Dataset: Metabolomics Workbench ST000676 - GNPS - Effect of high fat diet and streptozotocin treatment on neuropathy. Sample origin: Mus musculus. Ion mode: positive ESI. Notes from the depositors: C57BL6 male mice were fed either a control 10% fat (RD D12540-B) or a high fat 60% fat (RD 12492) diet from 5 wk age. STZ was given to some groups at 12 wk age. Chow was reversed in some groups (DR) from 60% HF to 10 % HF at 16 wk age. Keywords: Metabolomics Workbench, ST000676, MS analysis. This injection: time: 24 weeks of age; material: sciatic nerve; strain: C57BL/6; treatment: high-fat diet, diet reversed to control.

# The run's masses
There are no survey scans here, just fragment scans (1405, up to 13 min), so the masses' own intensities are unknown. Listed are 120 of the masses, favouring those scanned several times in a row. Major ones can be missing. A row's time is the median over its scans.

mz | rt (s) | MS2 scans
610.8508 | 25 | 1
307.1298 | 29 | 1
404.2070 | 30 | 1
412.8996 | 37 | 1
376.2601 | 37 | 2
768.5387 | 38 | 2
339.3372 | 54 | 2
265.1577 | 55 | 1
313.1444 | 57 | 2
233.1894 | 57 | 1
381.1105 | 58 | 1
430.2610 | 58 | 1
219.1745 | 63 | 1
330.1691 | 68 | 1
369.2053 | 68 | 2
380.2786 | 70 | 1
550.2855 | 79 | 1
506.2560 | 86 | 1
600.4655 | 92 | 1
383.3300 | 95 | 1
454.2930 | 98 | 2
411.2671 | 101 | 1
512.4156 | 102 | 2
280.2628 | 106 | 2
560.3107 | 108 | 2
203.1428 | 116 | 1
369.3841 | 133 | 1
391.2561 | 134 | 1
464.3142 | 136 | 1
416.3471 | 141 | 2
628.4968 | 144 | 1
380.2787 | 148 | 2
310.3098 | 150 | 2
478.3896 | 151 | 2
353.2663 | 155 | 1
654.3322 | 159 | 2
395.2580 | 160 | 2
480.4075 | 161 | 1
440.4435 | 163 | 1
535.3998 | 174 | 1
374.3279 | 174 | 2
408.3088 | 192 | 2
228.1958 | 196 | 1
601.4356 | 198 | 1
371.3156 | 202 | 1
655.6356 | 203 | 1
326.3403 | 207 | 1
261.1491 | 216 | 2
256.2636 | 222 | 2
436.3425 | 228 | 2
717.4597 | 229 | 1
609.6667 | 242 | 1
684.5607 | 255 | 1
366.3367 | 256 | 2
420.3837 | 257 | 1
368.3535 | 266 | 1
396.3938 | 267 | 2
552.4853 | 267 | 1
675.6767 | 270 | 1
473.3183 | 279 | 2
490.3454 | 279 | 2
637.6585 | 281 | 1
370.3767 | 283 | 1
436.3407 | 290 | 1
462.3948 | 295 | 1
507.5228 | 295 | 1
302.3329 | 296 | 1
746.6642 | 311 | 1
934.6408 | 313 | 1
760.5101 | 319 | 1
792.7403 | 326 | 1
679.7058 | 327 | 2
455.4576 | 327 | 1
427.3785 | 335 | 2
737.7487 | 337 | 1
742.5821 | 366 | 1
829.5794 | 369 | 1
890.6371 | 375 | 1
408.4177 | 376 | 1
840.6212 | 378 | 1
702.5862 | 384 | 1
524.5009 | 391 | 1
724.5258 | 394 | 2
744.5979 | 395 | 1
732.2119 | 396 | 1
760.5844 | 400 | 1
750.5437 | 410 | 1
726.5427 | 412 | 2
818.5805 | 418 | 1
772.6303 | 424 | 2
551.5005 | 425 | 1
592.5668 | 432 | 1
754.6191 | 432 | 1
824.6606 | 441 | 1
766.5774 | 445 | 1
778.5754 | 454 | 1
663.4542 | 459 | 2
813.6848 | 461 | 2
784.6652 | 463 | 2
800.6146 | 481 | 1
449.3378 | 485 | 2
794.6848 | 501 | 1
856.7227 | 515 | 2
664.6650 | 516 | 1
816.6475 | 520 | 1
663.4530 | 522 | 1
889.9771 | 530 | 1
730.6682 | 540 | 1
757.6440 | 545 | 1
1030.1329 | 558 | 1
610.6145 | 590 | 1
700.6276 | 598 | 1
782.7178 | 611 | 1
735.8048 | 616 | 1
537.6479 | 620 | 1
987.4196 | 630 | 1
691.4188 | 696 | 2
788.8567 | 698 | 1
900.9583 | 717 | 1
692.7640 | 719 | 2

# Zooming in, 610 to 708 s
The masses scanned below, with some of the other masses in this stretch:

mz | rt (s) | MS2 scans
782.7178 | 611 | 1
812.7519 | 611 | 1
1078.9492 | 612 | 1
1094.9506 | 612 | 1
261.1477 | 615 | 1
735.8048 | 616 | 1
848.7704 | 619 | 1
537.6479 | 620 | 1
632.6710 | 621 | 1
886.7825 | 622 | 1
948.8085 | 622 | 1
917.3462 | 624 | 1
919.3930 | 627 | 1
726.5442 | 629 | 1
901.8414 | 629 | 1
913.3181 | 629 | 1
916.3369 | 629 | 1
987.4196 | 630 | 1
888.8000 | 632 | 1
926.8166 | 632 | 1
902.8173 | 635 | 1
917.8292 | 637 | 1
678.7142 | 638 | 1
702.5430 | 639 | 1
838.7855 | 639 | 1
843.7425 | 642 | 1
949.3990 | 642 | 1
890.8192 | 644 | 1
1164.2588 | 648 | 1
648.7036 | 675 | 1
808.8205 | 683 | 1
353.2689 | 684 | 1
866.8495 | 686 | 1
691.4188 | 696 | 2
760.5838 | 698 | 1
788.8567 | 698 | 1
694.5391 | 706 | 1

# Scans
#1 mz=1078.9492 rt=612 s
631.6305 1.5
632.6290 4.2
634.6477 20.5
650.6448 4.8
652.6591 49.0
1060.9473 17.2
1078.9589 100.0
Likely the lipid HexCer 60:3;O3 (C66H125NO9, [M+H]+). What was isolated is the M+2 isotope of that ion. (p = 0.84)

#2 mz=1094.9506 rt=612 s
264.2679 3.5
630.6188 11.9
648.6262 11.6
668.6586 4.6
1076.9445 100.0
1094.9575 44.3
[M+H]+ of C66H127NO10; a weak lead is CCCCCCCCCCCCCC=CC(O)C(COC1OC(CO)C(O)C(O)C1OC(=O)CCCCCCCCCCCCC)NC(=O)C(O)CCCCCCCCCCCCCCCCCCCCCCCCCC or something close to it. (p = 0.52). Class: Sphingolipids.
Peaks:
- 1094.9575: C66H128NO10+ precursor
- 1076.9445: C66H126NO9+ (loss of H2O)
- 668.6586: C42H86NO4+
- 648.6262: C42H82NO3+
- 630.6188: C42H80NO2+

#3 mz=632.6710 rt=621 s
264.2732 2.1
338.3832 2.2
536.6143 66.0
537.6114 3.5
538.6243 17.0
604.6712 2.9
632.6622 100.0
Candidate ion formulas, none certain: C43H86NO+ 0.17.

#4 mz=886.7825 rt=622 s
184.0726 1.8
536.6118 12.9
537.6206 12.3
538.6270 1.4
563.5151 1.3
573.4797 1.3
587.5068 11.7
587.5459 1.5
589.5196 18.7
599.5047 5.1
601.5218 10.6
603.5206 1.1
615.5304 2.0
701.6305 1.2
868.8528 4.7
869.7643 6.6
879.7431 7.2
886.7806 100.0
Ion formula C56H104NO6+; adduct and structure open. (p = 0.96). Class: Glycerolipids. This scan alone may not settle the call.
Peaks:
- 886.7806: C56H104NO6+ precursor
- 869.7643: C56H101O6+ (loss of NH3)
- 601.5218: C39H69O4+
- 599.5047: C39H67O4+
- 589.5196: C38H69O4+
- 587.5068: C38H67O4+
- 536.6118: C37H78N+

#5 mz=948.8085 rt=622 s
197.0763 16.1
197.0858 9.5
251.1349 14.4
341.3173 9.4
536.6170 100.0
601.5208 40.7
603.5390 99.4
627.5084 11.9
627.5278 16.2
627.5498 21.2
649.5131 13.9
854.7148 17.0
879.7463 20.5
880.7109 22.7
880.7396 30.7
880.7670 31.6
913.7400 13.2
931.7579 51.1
Best ion formula, uncertain: C61H106NO6+. (p = 0.82). Class: Glycerolipids. This scan alone may not settle the call.
Peaks:
- 880.7396: C56H98NO6+ (loss of C5H8)
- 879.7463: C57H99O6+ (loss of C4H7N)
- 854.7148: C58H94O4+•
- 627.5498: C45H71O+
- 601.5208: C39H69O4+
- 536.6170: C37H78N+

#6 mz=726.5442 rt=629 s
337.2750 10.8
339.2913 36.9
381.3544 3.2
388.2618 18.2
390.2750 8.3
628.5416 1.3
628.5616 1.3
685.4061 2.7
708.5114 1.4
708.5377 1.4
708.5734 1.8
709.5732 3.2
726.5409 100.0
Best ion formula, uncertain: C41H77NO7P+. (p = 0.86). Class: Glycerophospholipids. This scan alone may not settle the call.
Peaks:
- 726.5409: C41H77NO7P+ precursor
- 390.2750: C20H41NO4P+
- 381.3544: C28H45+
- 339.2913: C21H39O3+
- 337.2750: C21H37O3+

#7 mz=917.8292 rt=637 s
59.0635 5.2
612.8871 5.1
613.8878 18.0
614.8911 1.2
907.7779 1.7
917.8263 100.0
Best ion formula, uncertain: C57H109N2O6+. Another ion of the same compound would help confirm this.

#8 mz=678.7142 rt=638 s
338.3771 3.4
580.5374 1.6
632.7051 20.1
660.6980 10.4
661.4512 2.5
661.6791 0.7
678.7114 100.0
Best ion formula, uncertain: C45H92NO2+. (p = 0.66).
Candidates for C45H91NO2 [M+H]+, with the chance of each:
- 2-[di(henicosyl)amino]propanoic acid, CCCCCCCCCCCCCCCCCCCCCN(CCCCCCCCCCCCCCCCCCCCC)C(C)C(=O)O (0.07)
- 2-[di(icosyl)amino]pentanoic acid, CCCCCCCCCCCCCCCCCCCCN(CCCCCCCCCCCCCCCCCCCC)C(CCC)C(=O)O (0.04)
- other (0.89)
Peaks:
- 678.7114: C45H92NO2+ precursor
- 660.6980: C45H90NO+ (loss of H2O)
- 632.7051: C44H90N+ (loss of CH2O2)
- 338.3771: C23H48N+

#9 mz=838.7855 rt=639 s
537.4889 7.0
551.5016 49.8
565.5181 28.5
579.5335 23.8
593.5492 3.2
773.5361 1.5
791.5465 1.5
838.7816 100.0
Level 3: TG 49:0 | C52H100O6 | [M+NH4]+.
Peaks:
- 838.7816: C52H104NO6+ precursor
- 593.5492: C38H73O4+
- 579.5335: C37H71O4+
- 565.5181: C36H69O4+
- 551.5016: C35H67O4+
- 537.4889: C34H65O4+

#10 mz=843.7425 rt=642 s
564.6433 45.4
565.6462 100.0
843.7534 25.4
Elutes with scan 9, and the two masses fit one molecule, C52H100O6, as [M+NH4]+ there and [M+Na]+ here. That would make the ion C52H100NaO6+.

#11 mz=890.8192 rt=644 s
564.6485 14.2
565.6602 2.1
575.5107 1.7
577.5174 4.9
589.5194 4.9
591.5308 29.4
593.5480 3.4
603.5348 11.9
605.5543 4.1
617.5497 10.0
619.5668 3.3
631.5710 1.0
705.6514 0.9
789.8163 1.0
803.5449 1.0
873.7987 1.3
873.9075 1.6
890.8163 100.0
Ion formula C56H108NO6+; adduct and structure open. (p = 1.00). Class: Glycerolipids.
Peaks:
- 890.8163: C56H108NO6+ precursor
- 619.5668: C40H75O4+
- 617.5497: C40H73O4+
- 605.5543: C39H73O4+
- 603.5348: C39H71O4+
- 593.5480: C38H73O4+
- 589.5194: C38H69O4+
- 577.5174: C37H69O4+
- 564.6485: C39H82N+

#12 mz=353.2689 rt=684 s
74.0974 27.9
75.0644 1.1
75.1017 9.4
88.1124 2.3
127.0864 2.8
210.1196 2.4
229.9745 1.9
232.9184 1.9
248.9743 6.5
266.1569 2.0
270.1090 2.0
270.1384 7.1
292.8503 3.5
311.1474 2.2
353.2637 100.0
By mass alone: 88.1124 C5H14N+, 74.0974 C4H12N+.

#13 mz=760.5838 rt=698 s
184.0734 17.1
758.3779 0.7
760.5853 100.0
Best ion formula, uncertain: C42H83NO8P+. This scan alone may not settle the call. (p = 0.73).
Peaks:
- 760.5853: C42H83NO8P+ precursor
- 184.0734: C5H15NO4P+

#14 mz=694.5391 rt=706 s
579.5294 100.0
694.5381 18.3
Ion formula C37H77NO8P+; adduct and structure open. Another ion of the same compound would help confirm this.

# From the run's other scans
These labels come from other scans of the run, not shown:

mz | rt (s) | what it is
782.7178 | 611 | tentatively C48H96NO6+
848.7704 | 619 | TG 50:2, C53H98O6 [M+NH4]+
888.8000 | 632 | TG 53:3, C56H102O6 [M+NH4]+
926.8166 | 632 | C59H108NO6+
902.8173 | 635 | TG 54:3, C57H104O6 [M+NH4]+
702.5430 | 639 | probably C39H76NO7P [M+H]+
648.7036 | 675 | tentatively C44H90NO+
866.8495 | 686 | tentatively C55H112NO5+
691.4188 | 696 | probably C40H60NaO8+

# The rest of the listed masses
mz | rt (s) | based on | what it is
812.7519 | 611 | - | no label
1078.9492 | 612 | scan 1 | perhaps an isotope peak of C66H126NO9+
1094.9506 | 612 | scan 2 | tentatively CCCCCCCCCCCCCC=CC(O)C(COC1OC(CO)C(O)C(O)C1OC(=O)CCCCCCCCCCCCC)NC(=O)C(O)CCCCCCCCCCCCCCCCCCCCCCCCCC or an isomer, C66H127NO10 [M+H]+
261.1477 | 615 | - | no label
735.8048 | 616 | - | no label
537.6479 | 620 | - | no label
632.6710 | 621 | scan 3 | no label
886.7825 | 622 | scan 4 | probably C56H104NO6+
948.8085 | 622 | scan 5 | tentatively C61H106NO6+
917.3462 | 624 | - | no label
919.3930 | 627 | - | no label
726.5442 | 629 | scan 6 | tentatively C41H77NO7P+
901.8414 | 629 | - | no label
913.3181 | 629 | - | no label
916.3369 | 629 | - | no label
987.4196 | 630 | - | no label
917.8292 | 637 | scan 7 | tentatively C57H109N2O6+
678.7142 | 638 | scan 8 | tentatively C45H92NO2+
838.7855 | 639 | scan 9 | TG 49:0, C52H100O6 [M+NH4]+
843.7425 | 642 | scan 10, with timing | probably [M+Na]+ of the molecule that gives 838.7855 (TG 49:0)
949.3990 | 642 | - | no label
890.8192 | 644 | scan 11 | C56H108NO6+
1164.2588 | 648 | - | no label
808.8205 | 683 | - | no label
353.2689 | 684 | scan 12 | no label
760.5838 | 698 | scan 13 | tentatively C42H83NO8P+
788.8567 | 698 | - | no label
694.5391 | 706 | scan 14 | probably C37H77NO8P+

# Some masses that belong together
- At 639 s, 2 masses probably come from one molecule, TG 49:0 (C52H100O6): 838.7855 [M+NH4]+ and 843.7425 [M+Na]+.